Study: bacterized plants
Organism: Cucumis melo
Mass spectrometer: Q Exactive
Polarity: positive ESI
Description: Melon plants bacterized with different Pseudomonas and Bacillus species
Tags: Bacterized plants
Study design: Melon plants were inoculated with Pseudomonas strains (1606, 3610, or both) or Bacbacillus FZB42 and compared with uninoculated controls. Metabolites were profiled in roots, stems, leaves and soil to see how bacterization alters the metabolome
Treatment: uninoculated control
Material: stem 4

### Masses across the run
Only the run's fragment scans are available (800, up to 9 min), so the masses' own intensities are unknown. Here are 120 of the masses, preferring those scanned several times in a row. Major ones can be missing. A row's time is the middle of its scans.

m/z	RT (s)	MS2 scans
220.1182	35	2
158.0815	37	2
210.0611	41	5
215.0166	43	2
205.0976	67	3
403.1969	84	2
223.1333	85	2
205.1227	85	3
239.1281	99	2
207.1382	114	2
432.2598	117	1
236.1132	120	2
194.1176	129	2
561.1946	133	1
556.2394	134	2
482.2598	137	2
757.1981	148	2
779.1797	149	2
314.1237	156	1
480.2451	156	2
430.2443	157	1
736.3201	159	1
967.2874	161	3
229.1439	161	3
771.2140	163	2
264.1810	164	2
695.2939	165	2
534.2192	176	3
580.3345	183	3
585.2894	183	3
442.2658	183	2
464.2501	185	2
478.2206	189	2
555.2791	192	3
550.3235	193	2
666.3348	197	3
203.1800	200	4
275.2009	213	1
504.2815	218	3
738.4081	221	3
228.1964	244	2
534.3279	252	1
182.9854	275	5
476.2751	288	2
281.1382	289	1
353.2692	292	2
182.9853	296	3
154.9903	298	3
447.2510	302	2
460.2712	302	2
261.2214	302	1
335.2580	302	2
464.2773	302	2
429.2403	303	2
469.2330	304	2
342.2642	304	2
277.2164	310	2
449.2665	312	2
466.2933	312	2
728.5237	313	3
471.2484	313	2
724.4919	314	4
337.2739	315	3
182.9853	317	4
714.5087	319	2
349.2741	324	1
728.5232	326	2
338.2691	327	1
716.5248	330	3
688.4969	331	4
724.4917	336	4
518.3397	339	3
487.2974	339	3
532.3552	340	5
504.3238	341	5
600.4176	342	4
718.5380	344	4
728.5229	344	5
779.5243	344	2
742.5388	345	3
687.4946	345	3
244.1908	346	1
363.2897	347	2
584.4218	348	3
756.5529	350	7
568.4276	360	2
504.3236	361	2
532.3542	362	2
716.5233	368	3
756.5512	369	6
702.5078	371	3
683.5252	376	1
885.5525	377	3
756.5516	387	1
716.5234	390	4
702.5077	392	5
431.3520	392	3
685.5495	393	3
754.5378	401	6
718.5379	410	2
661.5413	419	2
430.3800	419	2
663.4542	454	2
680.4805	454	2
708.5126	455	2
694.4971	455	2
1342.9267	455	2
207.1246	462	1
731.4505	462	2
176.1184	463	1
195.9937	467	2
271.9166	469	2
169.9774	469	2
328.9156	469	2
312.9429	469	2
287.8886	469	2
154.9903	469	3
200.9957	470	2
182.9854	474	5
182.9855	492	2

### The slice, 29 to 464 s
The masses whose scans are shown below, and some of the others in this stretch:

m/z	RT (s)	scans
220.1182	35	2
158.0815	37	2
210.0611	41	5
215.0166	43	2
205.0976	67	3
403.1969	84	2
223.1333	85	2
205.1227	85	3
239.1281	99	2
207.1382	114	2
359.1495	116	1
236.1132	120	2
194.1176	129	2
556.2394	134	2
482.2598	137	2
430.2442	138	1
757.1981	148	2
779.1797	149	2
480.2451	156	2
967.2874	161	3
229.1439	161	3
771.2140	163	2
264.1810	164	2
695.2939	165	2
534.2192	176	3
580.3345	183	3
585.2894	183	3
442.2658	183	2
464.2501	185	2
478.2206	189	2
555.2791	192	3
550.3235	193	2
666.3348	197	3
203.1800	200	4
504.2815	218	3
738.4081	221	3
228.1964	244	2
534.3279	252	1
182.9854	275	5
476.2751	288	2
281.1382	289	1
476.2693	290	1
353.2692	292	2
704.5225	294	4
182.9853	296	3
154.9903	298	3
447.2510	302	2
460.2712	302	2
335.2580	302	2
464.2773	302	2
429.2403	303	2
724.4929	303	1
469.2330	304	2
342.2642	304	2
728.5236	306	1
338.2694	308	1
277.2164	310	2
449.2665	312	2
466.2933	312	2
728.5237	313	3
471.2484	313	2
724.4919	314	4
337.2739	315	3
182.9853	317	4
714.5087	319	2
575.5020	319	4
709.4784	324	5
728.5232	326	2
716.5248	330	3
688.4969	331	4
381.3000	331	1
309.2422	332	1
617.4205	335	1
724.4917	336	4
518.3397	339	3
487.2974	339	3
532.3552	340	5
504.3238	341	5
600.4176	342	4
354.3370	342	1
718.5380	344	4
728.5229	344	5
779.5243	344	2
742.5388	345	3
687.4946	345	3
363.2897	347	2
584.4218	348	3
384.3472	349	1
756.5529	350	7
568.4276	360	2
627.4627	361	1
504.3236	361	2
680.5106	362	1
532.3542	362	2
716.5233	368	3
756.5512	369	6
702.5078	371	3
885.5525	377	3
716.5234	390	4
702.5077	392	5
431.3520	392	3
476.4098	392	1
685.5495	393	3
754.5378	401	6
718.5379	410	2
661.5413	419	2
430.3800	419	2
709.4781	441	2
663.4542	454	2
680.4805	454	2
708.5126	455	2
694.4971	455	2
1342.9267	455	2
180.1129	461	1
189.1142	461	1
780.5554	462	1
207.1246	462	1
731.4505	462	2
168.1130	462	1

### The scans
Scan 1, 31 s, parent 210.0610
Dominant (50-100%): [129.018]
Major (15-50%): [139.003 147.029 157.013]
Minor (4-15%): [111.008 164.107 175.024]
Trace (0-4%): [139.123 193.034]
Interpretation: Citric acid, C6H8O7, [M+NH4]+, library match (level 2). SMILES O=C(O)C(O)(CC(=O)O)CC(=O)O.
Assigned peaks:
  193.034 C6H9O7+ (loss of NH3)
  175.024 C6H7O6+ (loss of H2O + NH3)
  157.013 C6H5O5+ (loss of 2 H2O + NH3)
  147.029 C5H7O5+ (loss of CH5NO2)
  129.018 C5H5O4+
  111.008 C5H3O3+

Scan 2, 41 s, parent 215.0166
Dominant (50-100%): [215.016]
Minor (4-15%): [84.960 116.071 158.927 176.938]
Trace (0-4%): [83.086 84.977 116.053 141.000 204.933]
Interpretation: Appears at about the same time as scan 1, and the two masses fit one molecule, C6H8O7, as [M+NH4]+ there and [M+Na]+ here. That would make the ion C6H8NaO7+.

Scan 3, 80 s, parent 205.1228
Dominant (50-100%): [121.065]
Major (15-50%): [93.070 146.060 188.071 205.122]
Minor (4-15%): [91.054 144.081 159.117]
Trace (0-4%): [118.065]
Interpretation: Ion formula C13H17O2+; adduct and structure open. A better scan would help confirm this. (p = 0.97).
Assigned peaks:
  205.122 C13H17O2+ (precursor)
  159.117 C12H15+ (loss of CH2O2)
  121.065 C8H9O+ (loss of C5H8O)
  93.070 C7H9+ (loss of C6H8O2)
  91.054 C7H7+ (loss of C6H10O2)

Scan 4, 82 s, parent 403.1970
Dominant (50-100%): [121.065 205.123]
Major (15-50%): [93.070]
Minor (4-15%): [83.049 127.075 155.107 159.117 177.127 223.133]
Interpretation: Likely formula C19H30O9 ([M+H]+, ion C19H31O9+). (p = 0.84).
Assigned peaks:
  223.133 C13H19O3+ (loss of C6H12O6)
  205.123 C13H17O2+ (loss of C6H14O7)
  177.127 C12H17O+
  159.117 C12H15+
  155.107 C9H15O2+
  127.075 C7H11O2+
  121.065 C8H9O+
  93.070 C7H9+
  83.049 C5H7O+

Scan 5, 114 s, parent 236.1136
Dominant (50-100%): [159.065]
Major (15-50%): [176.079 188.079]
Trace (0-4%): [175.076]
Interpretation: Best ion formula, uncertain: C9H18NO6+. (p = 0.51).
Assigned peaks:
  159.065 C7H11O4+ (loss of C2H7NO2)
Chance of each structure for C9H14O6 [M+NH4]+:
  triacetin, CC(=O)OCC(COC(C)=O)OC(C)=O, p=34%
  not listed, p=66%

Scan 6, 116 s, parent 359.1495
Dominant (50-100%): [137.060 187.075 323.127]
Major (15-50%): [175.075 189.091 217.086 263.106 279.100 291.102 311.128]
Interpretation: Losses from the precursor: 2 H2O to 323.127.

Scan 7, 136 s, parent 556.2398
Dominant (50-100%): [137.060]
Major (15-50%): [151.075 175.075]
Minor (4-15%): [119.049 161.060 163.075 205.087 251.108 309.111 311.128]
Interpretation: [M+NH4]+ of C26H34O12; a weak lead is COc1cc(C(OC2OC(CO)C(O)C(O)C2O)C(CO)Oc2ccc(C=CCO)cc2OC)ccc1O or something close to it. (p = 0.52).
Assigned peaks:
  205.087 C12H13O3+
  175.075 C11H11O2+
  163.075 C10H11O2+
  161.060 C10H9O2+
  151.075 C9H11O2+
  137.060 C8H9O2+
  119.049 C8H7O+

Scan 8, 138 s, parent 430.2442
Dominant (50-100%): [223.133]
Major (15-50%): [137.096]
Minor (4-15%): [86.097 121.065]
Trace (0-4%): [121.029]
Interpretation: Best ion formula, uncertain: C21H36NO8+. (p = 0.66).
Assigned peaks:
  223.133 C13H19O3+
  137.096 C9H13O+
  121.065 C8H9O+

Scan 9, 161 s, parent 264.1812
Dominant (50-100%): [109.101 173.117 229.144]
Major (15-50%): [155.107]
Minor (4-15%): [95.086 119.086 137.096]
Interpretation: A weak lead: MG 9:1;O, C12H22O5, [M+NH4]+. (p = 0.57).
Assigned peaks:
  229.144 C12H21O4+ (loss of H2O + NH3)
  173.117 C9H17O3+ (loss of C3H9NO2)
  155.107 C9H15O2+
  137.096 C9H13O+
  119.086 C9H11+
  109.101 C8H13+
  95.086 C7H11+

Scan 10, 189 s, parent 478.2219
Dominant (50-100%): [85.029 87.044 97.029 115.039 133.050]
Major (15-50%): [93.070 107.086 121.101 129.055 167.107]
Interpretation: Tentative formulas, best first: C28H32NO6+ 0.32; C20H36N3O8S+ 0.12. By mass alone: 133.050 C5H9O4+, 129.055 C6H9O3+, 121.101 C9H13+, 115.039 C5H7O3+, 107.086 C8H11+, 97.029 C5H5O2+, 93.070 C7H9+, 87.044 C4H7O2+, 85.029 C4H5O2+.

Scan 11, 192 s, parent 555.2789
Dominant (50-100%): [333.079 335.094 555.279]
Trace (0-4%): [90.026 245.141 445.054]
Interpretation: Likely formula C26H44O11 ([M+Na]+, ion C26H44NaO11+). A better scan would help confirm this. (p = 0.88).
Assigned peaks:
  555.279 C26H44NaO11+ (precursor)
  335.094 C11H20NaO10+
  333.079 C11H18NaO10+

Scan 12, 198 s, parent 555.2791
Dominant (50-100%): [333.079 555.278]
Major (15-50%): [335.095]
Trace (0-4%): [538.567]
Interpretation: Likely formula C26H44O11 ([M+Na]+, ion C26H44NaO11+). A better scan would help confirm this. (p = 0.79).
Assigned peaks:
  555.278 C26H44NaO11+ (precursor)
  335.095 C11H20NaO10+
  333.079 C11H18NaO10+

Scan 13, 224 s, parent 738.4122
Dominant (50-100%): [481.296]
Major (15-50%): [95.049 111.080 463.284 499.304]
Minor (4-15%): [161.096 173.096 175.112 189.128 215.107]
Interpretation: By mass alone: 111.080 C7H11O+, 95.049 C6H7O+.

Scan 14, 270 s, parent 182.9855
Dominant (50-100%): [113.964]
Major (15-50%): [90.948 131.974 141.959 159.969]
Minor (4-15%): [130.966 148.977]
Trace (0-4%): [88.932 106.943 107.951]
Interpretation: Likely inorganic or metal-containing ion. (p = 0.80)

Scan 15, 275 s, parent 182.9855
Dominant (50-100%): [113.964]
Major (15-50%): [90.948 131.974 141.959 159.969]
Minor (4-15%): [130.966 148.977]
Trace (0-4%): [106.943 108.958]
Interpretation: Likely inorganic or metal-containing ion. (p = 0.80)

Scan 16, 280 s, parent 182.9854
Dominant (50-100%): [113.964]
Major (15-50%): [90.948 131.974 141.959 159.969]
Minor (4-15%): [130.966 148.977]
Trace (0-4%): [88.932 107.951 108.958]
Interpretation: Likely inorganic or metal-containing ion. (p = 0.80)

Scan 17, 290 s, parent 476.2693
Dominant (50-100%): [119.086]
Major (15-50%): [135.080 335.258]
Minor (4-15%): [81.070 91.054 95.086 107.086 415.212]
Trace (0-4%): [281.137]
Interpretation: Tentative formulas, best first: C23H44NO5P2+ 0.23. By mass alone: 135.080 C9H11O+, 119.086 C9H11+, 107.086 C8H11+, 95.086 C7H11+, 81.070 C6H9+.

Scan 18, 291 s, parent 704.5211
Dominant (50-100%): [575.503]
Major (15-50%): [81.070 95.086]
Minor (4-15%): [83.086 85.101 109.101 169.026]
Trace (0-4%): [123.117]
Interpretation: [M+NH4]+ of C38H71O8P; a weak lead is CCCCCC=CCC=CCCCCCCCC(=O)OC(COC(=O)CCCCCCCCCCCCCCC)COP(=O)(O)OC or something close to it. (p = 0.54).
Assigned peaks:
  575.503 C37H67O4+
  169.026 C4H10O5P+
  109.101 C8H13+
  95.086 C7H11+
  85.101 C6H13+
  83.086 C6H11+
  81.070 C6H9+

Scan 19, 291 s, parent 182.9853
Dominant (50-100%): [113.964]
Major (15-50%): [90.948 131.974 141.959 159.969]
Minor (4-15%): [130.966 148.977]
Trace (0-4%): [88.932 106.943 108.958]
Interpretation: Likely inorganic or metal-containing ion. (p = 0.80)

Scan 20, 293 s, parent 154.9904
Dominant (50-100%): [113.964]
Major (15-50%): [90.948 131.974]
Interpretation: Likely inorganic or metal-containing ion. (p = 0.80)

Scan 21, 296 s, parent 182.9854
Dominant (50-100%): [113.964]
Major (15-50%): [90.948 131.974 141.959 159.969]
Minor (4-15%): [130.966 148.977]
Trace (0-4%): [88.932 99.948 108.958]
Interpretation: Likely inorganic or metal-containing ion. (p = 0.80)

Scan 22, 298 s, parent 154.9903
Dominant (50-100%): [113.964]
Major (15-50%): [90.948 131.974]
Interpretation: Likely inorganic or metal-containing ion. A better scan would help confirm this. (p = 0.78)

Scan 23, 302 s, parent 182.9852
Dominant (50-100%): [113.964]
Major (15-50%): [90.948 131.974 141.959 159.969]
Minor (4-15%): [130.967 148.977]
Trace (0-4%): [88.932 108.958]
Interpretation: Likely inorganic or metal-containing ion. (p = 0.80)

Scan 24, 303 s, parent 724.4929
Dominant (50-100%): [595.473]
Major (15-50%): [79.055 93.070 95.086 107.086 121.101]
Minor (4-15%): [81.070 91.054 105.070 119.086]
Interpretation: Best ion formula, uncertain: C40H71NO8P+. (p = 0.86).
Assigned peaks:
  595.473 C39H63O4+
  121.101 C9H13+
  119.086 C9H11+
  107.086 C8H11+
  105.070 C8H9+
  95.086 C7H11+
  93.070 C7H9+
  91.054 C7H7+
  81.070 C6H9+
  79.055 C6H7+

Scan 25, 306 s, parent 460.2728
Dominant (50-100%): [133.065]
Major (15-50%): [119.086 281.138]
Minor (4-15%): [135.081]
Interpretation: Tentative formulas, best first: C23H42NO6S+ 0.65. If C23H42NO6S+: fragments: 281.138 C15H21O5+, 135.081 C9H11O+, 133.065 C9H9O+, 119.086 C9H11+.

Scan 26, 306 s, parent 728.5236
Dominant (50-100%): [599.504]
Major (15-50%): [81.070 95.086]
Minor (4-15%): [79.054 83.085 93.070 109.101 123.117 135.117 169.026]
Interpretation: [M+NH4]+ of C40H71O8P; probably CCCCCC=CCC=CCCCCCCCC(=O)OCC(COP(=O)(O)OC)OC(=O)CCCCCCCC=CCC=CCCCCC or a near isomer. (p = 0.74).
Assigned peaks:
  599.504 C39H67O4+
  169.026 C4H10O5P+
  135.117 C10H15+
  123.117 C9H15+
  109.101 C8H13+
  95.086 C7H11+
  93.070 C7H9+
  83.085 C6H11+
  81.070 C6H9+
  79.054 C6H7+

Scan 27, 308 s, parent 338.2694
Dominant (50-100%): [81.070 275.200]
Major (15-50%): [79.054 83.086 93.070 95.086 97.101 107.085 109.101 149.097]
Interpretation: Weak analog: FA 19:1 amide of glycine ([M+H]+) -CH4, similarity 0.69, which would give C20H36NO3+. Tentative formulas, best first: C20H36NO3+ 0.83. If right, neutral C20H35NO3, [M+H]+. If C20H36NO3+: fragment formulas: 275.200 C18H27O2+, 149.097 C10H13O+, 109.101 C8H13+, 107.085 C8H11+, 97.101 C7H13+, 95.086 C7H11+, 93.070 C7H9+, 83.086 C6H11+, 81.070 C6H9+, 79.054 C6H7+.

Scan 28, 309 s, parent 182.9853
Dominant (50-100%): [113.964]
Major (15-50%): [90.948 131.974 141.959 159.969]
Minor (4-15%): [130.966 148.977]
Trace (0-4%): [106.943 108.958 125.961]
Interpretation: Likely inorganic or metal-containing ion. (p = 0.80)

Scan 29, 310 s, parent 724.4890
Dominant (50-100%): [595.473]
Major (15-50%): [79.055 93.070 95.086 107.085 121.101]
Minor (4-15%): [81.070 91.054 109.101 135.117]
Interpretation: Best ion formula, uncertain: C40H71NO8P+. (p = 0.86).
Assigned peaks:
  595.473 C39H63O4+
  135.117 C10H15+
  121.101 C9H13+
  109.101 C8H13+
  107.085 C8H11+
  95.086 C7H11+
  93.070 C7H9+
  91.054 C7H7+
  81.070 C6H9+
  79.055 C6H7+

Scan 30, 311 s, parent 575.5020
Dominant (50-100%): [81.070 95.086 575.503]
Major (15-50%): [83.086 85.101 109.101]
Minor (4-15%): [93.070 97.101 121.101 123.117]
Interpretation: Best ion formula, uncertain: C37H67O4+. The call may need more than this one scan. (p = 0.65).
Assigned peaks:
  575.503 C37H67O4+ (precursor)
  123.117 C9H15+
  121.101 C9H13+
  109.101 C8H13+
  97.101 C7H13+
  95.086 C7H11+
  93.070 C7H9+
  85.101 C6H13+
  83.086 C6H11+
  81.070 C6H9+

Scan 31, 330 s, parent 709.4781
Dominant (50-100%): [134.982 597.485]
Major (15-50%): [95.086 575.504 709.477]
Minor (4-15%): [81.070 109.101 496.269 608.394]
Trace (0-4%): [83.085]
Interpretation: Likely formula C38H71O8P ([M+Na]+, ion C38H71NaO8P+). (p = 0.98).
Assigned peaks:
  709.477 C38H71NaO8P+ (precursor)
  575.504 C37H67O4+ (loss of CH4NaO4P)
  134.982 CH5NaO4P+
  109.101 C8H13+
  95.086 C7H11+
  81.070 C6H9+

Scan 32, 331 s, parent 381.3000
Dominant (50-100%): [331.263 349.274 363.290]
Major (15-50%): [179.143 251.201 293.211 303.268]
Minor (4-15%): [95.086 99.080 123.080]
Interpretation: Ion formula C23H41O4+; adduct and structure open. (p = 0.99).
Assigned peaks:
  363.290 C23H39O3+ (loss of H2O)
  349.274 C22H37O3+ (loss of CH4O)
  331.263 C22H35O2+
  303.268 C21H35O+ (loss of C2H6O3)
  293.211 C18H29O3+ (loss of C5H12O)
  251.201 C16H27O2+ (loss of C7H14O2)
  179.143 C12H19O+
  123.080 C8H11O+
  99.080 C6H11O+
  95.086 C7H11+

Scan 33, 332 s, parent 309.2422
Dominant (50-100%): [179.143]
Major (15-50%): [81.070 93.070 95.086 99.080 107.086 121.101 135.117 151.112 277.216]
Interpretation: Ion formula C19H33O3+; adduct and structure open. (p = 1.00).
Assigned peaks:
  277.216 C18H29O2+ (loss of CH4O)
  179.143 C12H19O+ (loss of C7H14O2)
  151.112 C10H15O+ (loss of C9H18O2)
  135.117 C10H15+ (loss of C9H18O3)
  121.101 C9H13+ (loss of C10H20O3)
  107.086 C8H11+
  99.080 C6H11O+
  95.086 C7H11+
  93.070 C7H9+
  81.070 C6H9+

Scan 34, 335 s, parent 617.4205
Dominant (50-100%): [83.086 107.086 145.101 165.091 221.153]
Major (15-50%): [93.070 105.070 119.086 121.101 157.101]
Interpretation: Likely formula C40H56O5 ([M+H]+, ion C40H57O5+). (p = 0.87). Likely class: Prenol lipids.
Assigned peaks:
  221.153 C14H21O2+
  165.091 C10H13O2+
  157.101 C12H13+
  145.101 C11H13+
  121.101 C9H13+
  119.086 C9H11+
  107.086 C8H11+
  105.070 C8H9+
  93.070 C7H9+
  83.086 C6H11+

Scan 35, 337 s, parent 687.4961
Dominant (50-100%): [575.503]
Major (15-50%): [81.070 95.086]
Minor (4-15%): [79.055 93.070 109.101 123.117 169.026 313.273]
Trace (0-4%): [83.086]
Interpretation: Likely formula C38H71O8P ([M+H]+, ion C38H72O8P+). (p = 0.98).
Assigned peaks:
  575.503 C37H67O4+ (loss of CH5O4P)
  313.273 C19H37O3+
  169.026 C4H10O5P+
  123.117 C9H15+
  109.101 C8H13+
  95.086 C7H11+
  93.070 C7H9+
  81.070 C6H9+
  79.055 C6H7+

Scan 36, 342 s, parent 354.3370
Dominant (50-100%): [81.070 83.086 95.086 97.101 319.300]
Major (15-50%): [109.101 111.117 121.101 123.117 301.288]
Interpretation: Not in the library, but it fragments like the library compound (NCCCCCCCCCCCCCCCC(=O)C1CCCCC1) offset by +15.9949 = +O. So [M+H]+ of C22H43NO2. The scaffold is a hypothesis.
Assigned peaks:
  319.300 C22H39O+ (loss of H2O + NH3)
  123.117 C9H15+
  121.101 C9H13+
  111.117 C8H15+
  109.101 C8H13+
  97.101 C7H13+
  95.086 C7H11+
  83.086 C6H11+
  81.070 C6H9+

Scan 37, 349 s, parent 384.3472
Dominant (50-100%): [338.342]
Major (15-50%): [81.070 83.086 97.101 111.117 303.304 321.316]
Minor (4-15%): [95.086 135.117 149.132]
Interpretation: Likely formula C23H45NO3 ([M+H]+, ion C23H46NO3+). (p = 0.95).
Assigned peaks:
  338.342 C22H44NO+ (loss of CH2O2)
  321.316 C22H41O+ (loss of CH5NO2)
  303.304 C22H39+
  149.132 C11H17+
  135.117 C10H15+
  111.117 C8H15+
  97.101 C7H13+
  95.086 C7H11+
  83.086 C6H11+
  81.070 C6H9+
Chance of each structure for C23H45NO3 [M+H]+:
  23-amino-23-oxotricosanoic acid, NC(=O)CCCCCCCCCCCCCCCCCCCCCC(=O)O, p=14%
  not listed, p=86%

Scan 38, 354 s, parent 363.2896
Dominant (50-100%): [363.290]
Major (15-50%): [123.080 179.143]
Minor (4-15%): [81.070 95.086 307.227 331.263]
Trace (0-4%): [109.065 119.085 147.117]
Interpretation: Ion formula C23H39O3+; adduct and structure open. (p = 1.00).
Assigned peaks:
  363.290 C23H39O3+ (precursor)
  331.263 C22H35O2+ (loss of CH4O)
  307.227 C19H31O3+ (loss of C4H8)
  179.143 C12H19O+ (loss of C11H20O2)
  147.117 C11H15+
  123.080 C8H11O+
  119.085 C9H11+
  109.065 C7H9O+
  95.086 C7H11+
  81.070 C6H9+

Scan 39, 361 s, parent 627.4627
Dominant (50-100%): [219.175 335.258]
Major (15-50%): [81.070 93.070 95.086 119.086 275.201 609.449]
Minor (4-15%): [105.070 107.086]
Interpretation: Best ion formula, uncertain: C39H63O6+. This ion alone may not settle the call. (p = 0.67).
Assigned peaks:
  609.449 C39H61O5+ (loss of H2O)
  335.258 C21H35O3+
  275.201 C18H27O2+
  219.175 C15H23O+
  119.086 C9H11+
  107.086 C8H11+
  105.070 C8H9+
  95.086 C7H11+
  93.070 C7H9+
  81.070 C6H9+

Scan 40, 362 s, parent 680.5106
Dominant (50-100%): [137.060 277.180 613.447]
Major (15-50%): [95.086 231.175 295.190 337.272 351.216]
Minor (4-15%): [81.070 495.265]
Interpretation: Likely formula C39H66O8 ([M+NH4]+, ion C39H70NO8+). (p = 0.95).
Assigned peaks:
  613.447 C38H61O6+
  351.216 C20H31O5+
  295.190 C17H27O4+
  277.180 C17H25O3+
  231.175 C16H23O+
  137.060 C8H9O2+
  95.086 C7H11+
  81.070 C6H9+

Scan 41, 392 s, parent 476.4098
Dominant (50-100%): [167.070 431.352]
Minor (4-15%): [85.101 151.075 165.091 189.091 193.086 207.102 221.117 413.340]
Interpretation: C30H54NO3+ fits the precursor's mass; [M+H]+ of C30H53NO3. Structure not assigned.
Assigned peaks:
  431.352 C28H47O3+ (loss of C2H7N)
  413.340 C28H45O2+
  221.117 C13H17O3+
  207.102 C12H15O3+
  193.086 C11H13O3+
  189.091 C12H13O2+
  167.070 C9H11O3+
  165.091 C10H13O2+
  151.075 C9H11O2+
  85.101 C6H13+

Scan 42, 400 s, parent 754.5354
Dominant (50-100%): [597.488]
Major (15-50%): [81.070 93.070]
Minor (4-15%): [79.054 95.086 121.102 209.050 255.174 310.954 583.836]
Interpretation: Ion formula C40H78NNaO8P+; adduct and structure open. This ion alone may not settle the call. (p = 0.92).
Assigned peaks:
  255.174 C18H23O+
  121.102 C9H13+
  95.086 C7H11+
  93.070 C7H9+
  81.070 C6H9+
  79.054 C6H7+

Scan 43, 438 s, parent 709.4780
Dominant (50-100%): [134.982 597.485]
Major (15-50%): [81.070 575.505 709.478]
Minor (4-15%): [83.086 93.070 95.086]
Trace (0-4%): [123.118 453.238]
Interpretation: Likely formula C38H71O8P ([M+Na]+, ion C38H71NaO8P+). (p = 0.98).
Assigned peaks:
  709.478 C38H71NaO8P+ (precursor)
  575.505 C37H67O4+ (loss of CH4NaO4P)
  134.982 CH5NaO4P+
  95.086 C7H11+
  93.070 C7H9+
  83.086 C6H11+
  81.070 C6H9+

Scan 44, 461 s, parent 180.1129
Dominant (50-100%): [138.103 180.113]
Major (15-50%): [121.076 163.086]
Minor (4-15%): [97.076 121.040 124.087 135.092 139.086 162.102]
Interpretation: Likely formula C9H13N3O ([M+H]+, ion C9H14N3O+). (p = 0.81).
Assigned peaks:
  180.113 C9H14N3O+ (precursor)
  163.086 C9H11N2O+ (loss of NH3)
  162.102 C9H12N3+ (loss of H2O)
  139.086 C7H11N2O+ (loss of C2H3N)
  138.103 C7H12N3+ (loss of C2H2O)
  135.092 C8H11N2+ (loss of CH3NO)
  124.087 C6H10N3+ (loss of C3H4O)
  121.076 C7H9N2+ (loss of C2H5NO)
  121.040 C6H5N2O+ (loss of C3H9N)
  97.076 C5H9N2+ (loss of C4H5NO)

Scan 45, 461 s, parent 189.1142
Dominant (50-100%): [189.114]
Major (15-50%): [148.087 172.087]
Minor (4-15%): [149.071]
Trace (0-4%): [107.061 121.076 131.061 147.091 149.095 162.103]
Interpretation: Ion formula C10H13N4+; adduct and structure open. (p = 1.00).
Assigned peaks:
  189.114 C10H13N4+ (precursor)
  172.087 C10H10N3+ (loss of NH3)
  162.103 C9H12N3+ (loss of HCN)
  148.087 C8H10N3+ (loss of C2H3N)
  147.091 C9H11N2+ (loss of CH2N2)
  131.061 C8H7N2+ (loss of C2H6N2)
  121.076 C7H9N2+ (loss of C3H4N2)
  107.061 C6H7N2+ (loss of C4H6N2)

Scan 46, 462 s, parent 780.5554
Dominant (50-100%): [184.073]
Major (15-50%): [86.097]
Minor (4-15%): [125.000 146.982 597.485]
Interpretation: Likely formula C44H78NO8P ([M+H]+, ion C44H79NO8P+). (p = 0.98).
Assigned peaks:
  597.485 C32H70O7P+ (loss of C12H9NO)
  184.073 C5H15NO4P+
  125.000 C2H6O4P+
  86.097 C5H12N+

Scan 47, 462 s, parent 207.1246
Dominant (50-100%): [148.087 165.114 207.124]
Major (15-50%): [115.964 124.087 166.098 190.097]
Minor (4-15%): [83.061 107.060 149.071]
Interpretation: Ion formula C10H15N4O+; adduct and structure open. (p = 1.00).
Assigned peaks:
  207.124 C10H15N4O+ (precursor)
  190.097 C10H12N3O+ (loss of NH3)
  166.098 C8H12N3O+ (loss of C2H3N)
  165.114 C8H13N4+ (loss of C2H2O)
  149.071 C8H9N2O+ (loss of C2H6N2)
  148.087 C8H10N3+ (loss of C2H5NO)
  124.087 C6H10N3+ (loss of C4H5NO)
  107.060 C6H7N2+ (loss of C4H8N2O)
  83.061 C4H7N2+ (loss of C6H8N2O)

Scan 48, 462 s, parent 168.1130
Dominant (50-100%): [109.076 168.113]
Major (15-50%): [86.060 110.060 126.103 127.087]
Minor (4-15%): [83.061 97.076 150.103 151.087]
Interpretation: Likely formula C8H13N3O ([M+H]+, ion C8H14N3O+). (p = 0.73).
Assigned peaks:
  168.113 C8H14N3O+ (precursor)
  151.087 C8H11N2O+ (loss of NH3)
  150.103 C8H12N3+ (loss of H2O)
  127.087 C6H11N2O+ (loss of C2H3N)
  126.103 C6H12N3+ (loss of C2H2O)
  110.060 C6H8NO+ (loss of C2H6N2)
  109.076 C6H9N2+ (loss of C2H5NO)
  97.076 C5H9N2+ (loss of C3H5NO)
  86.060 C4H8NO+ (loss of C4H6N2)
  83.061 C4H7N2+ (loss of C4H7NO)

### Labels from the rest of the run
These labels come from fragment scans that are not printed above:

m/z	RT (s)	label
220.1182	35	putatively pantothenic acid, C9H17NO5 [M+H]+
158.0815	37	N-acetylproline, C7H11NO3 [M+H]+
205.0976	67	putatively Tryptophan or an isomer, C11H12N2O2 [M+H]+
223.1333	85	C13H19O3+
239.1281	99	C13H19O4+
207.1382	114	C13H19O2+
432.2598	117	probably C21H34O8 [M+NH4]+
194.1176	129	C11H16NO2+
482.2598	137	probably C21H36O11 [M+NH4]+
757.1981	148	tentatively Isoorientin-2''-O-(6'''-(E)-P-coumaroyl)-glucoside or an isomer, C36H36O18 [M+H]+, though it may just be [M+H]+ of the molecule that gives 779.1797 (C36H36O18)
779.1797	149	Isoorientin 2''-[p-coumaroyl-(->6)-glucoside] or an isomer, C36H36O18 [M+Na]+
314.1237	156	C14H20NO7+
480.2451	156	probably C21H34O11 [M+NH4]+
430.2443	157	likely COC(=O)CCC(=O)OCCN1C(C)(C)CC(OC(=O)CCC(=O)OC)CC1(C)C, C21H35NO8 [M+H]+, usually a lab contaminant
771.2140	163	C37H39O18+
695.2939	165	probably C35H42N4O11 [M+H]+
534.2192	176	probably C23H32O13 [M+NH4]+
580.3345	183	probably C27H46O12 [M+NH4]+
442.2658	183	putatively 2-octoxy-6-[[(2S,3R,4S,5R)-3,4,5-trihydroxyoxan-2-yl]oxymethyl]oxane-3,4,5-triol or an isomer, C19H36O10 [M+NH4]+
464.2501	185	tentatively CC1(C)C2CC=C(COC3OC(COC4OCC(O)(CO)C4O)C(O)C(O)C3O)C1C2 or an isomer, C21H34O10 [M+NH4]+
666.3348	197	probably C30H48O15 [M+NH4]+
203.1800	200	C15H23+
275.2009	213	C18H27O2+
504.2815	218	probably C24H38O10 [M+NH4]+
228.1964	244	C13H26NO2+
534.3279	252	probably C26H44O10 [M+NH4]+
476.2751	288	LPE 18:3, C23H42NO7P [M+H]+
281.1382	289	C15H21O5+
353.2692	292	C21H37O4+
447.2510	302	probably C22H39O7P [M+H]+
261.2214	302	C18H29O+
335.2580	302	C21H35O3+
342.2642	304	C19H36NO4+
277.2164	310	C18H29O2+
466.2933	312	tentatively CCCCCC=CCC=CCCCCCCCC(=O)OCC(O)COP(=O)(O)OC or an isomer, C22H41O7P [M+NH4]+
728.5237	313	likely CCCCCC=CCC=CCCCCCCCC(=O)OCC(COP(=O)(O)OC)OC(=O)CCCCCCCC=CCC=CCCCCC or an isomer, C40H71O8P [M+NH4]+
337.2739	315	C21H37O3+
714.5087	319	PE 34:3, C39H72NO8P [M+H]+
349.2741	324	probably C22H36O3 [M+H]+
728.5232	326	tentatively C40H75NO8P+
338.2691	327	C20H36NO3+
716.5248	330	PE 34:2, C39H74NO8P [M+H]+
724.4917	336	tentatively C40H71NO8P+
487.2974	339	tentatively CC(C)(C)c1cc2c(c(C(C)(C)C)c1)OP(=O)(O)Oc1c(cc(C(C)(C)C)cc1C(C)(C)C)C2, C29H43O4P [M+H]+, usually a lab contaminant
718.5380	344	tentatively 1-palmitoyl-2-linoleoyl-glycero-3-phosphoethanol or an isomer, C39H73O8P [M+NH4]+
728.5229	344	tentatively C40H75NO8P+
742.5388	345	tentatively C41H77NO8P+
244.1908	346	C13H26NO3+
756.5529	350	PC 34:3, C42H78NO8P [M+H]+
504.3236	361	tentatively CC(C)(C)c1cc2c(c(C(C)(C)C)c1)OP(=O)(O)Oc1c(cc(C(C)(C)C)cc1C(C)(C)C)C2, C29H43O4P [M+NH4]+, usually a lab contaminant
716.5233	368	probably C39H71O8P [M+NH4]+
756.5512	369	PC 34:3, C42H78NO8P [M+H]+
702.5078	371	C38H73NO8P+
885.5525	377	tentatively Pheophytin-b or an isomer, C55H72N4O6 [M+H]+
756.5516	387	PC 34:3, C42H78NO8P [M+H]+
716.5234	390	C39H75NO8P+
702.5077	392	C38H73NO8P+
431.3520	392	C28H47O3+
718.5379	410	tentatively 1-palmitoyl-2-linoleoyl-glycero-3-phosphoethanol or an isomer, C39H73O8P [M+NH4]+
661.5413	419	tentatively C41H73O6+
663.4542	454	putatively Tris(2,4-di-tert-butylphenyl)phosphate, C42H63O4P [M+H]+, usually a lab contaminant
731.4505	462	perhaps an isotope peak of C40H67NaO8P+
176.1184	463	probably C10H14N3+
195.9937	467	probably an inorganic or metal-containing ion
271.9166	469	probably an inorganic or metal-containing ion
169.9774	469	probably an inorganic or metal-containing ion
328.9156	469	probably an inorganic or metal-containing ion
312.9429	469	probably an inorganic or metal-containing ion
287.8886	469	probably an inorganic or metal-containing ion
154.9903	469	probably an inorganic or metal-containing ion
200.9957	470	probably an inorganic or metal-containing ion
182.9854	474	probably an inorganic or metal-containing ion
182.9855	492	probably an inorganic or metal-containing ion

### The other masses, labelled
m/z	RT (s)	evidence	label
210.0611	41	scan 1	putatively Citric acid, C6H8O7 [M+NH4]+
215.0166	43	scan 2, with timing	probably [M+Na]+ of the molecule that gives 210.0611 (putatively Citric acid)
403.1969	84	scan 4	probably C19H30O9 [M+H]+
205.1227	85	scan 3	probably C13H17O2+
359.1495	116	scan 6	unlabelled
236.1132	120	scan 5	tentatively C9H18NO6+
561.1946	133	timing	probably [M+Na]+ of the molecule that gives 556.2394 (C26H34O12)
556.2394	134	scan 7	tentatively COc1cc(C(OC2OC(CO)C(O)C(O)C2O)C(CO)Oc2ccc(C=CCO)cc2OC)ccc1O or an isomer, C26H34O12 [M+NH4]+
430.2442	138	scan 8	tentatively C21H36NO8+
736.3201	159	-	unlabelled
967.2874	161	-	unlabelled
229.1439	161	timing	probably [M+H-H2O]+ of the molecule that gives 264.1810 (tentatively MG 9:1;O)
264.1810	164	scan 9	tentatively MG 9:1;O, C12H22O5 [M+NH4]+
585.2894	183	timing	probably [M+Na]+ of the molecule that gives 580.3345 (C27H46O12)
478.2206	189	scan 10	unlabelled
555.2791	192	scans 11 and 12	probably C26H44O11 [M+Na]+
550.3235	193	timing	probably [M+NH4]+ of the molecule that gives 555.2791 (C26H44O11)
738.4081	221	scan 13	unlabelled
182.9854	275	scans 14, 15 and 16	probably an inorganic or metal-containing ion
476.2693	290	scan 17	unlabelled
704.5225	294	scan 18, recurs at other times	tentatively CCCCCC=CCC=CCCCCCCCC(=O)OC(COC(=O)CCCCCCCCCCCCCCC)COP(=O)(O)OC or an isomer, C38H71O8P [M+NH4]+ (perhaps background, or a peak's tail)
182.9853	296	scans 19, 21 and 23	probably an inorganic or metal-containing ion
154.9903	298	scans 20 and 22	probably an inorganic or metal-containing ion
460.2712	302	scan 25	unlabelled
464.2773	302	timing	probably [M+NH4]+ of the molecule that gives 447.2510 (C22H39O7P)
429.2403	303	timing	probably [M+H-H2O]+ of the molecule that gives 447.2510 (C22H39O7P)
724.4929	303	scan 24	tentatively C40H71NO8P+
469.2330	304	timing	probably [M+Na]+ of the molecule that gives 447.2510 (C22H39O7P)
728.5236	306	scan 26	likely CCCCCC=CCC=CCCCCCCCC(=O)OCC(COP(=O)(O)OC)OC(=O)CCCCCCCC=CCC=CCCCCC or an isomer, C40H71O8P [M+NH4]+
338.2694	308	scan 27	unlabelled
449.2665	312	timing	probably [M+H]+ of the molecule that gives 466.2933 (tentatively CCCCCC=CCC=CCCCCCCCC(=O)OCC(O)COP(=O)(O)OC or an isomer)
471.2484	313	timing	probably [M+Na]+ of the molecule that gives 466.2933 (tentatively CCCCCC=CCC=CCCCCCCCC(=O)OCC(O)COP(=O)(O)OC or an isomer)
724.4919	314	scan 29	tentatively C40H71NO8P+
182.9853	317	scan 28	probably an inorganic or metal-containing ion
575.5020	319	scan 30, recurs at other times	tentatively C37H67O4+ (perhaps background, or a peak's tail)
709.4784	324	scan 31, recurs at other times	probably C38H71O8P [M+Na]+ (perhaps background, or a peak's tail)
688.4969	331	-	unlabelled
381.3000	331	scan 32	C23H41O4+
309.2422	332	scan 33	C19H33O3+
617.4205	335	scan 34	probably C40H56O5 [M+H]+
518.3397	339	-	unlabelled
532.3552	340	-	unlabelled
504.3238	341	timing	probably [M+NH4]+ of the molecule that gives 487.2974 (C29H43O4P), usually a lab contaminant
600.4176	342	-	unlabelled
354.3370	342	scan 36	probably C22H43NO2 [M+H]+
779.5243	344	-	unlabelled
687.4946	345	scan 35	probably C38H71O8P [M+H]+
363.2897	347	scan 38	C23H39O3+
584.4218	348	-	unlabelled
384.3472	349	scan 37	probably C23H45NO3 [M+H]+
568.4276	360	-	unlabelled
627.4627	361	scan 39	tentatively C39H63O6+
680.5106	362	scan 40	probably C39H66O8 [M+NH4]+
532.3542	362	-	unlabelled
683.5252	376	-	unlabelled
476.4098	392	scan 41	probably C30H53NO3 [M+H]+
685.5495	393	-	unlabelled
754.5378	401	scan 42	probably C40H78NNaO8P+
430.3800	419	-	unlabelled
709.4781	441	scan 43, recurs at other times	probably C38H71O8P [M+Na]+ (perhaps background, or a peak's tail)
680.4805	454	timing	probably [M+NH4]+ of the molecule that gives 663.4542 (putatively Tris(2,4-di-tert-butylphenyl)phosphate), usually a lab contaminant
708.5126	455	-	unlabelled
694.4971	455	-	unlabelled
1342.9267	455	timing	probably [2M+NH4]+ of the molecule that gives 663.4542 (putatively Tris(2,4-di-tert-butylphenyl)phosphate), usually a lab contaminant
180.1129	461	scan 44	probably C9H13N3O [M+H]+
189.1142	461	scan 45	C10H13N4+
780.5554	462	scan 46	probably C44H78NO8P [M+H]+
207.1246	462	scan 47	C10H15N4O+
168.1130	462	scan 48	probably C8H13N3O [M+H]+

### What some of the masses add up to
- At 41 s, 2 masses probably come from one molecule, putatively Citric acid (C6H8O7): 210.0611 [M+NH4]+ and 215.0166 [M+Na]+.
- At 134 s, 2 masses probably come from one molecule, tentatively COc1cc(C(OC2OC(CO)C(O)C(O)C2O)C(CO)Oc2ccc(C=CCO)cc2OC)ccc1O or an isomer (C26H34O12): 556.2394 [M+NH4]+ and 561.1946 [M+Na]+.
- At 164 s, 2 masses probably come from one molecule, tentatively MG 9:1;O (C12H22O5): 264.1810 [M+NH4]+ and 229.1439 [M+H-H2O]+.
- At 183 s, 2 masses probably come from one molecule, C27H46O12: 580.3345 [M+NH4]+ and 585.2894 [M+Na]+.
- At 192 s, 2 masses probably come from one molecule, C26H44O11: 555.2791 [M+Na]+ and 550.3235 [M+NH4]+.
- At 302 s, 4 masses probably come from one molecule, C22H39O7P: 447.2510 [M+H]+, 469.2330 [M+Na]+, 464.2773 [M+NH4]+ and 429.2403 [M+H-H2O]+.
- At 312 s, 3 masses probably come from one molecule, tentatively CCCCCC=CCC=CCCCCCCCC(=O)OCC(O)COP(=O)(O)OC or an isomer (C22H41O7P): 466.2933 [M+NH4]+, 449.2665 [M+H]+ and 471.2484 [M+Na]+.
- At 339 s, 2 masses probably come from one molecule, tentatively CC(C)(C)c1cc2c(c(C(C)(C)C)c1)OP(=O)(O)Oc1c(cc(C(C)(C)C)cc1C(C)(C)C)C2 (C29H43O4P), usually a lab contaminant: 487.2974 [M+H]+ and 504.3238 [M+NH4]+.
- At 454 s, 3 masses probably come from one molecule, putatively Tris(2,4-di-tert-butylphenyl)phosphate (C42H63O4P), usually a lab contaminant: 663.4542 [M+H]+, 680.4805 [M+NH4]+ and 1342.9267 [2M+NH4]+.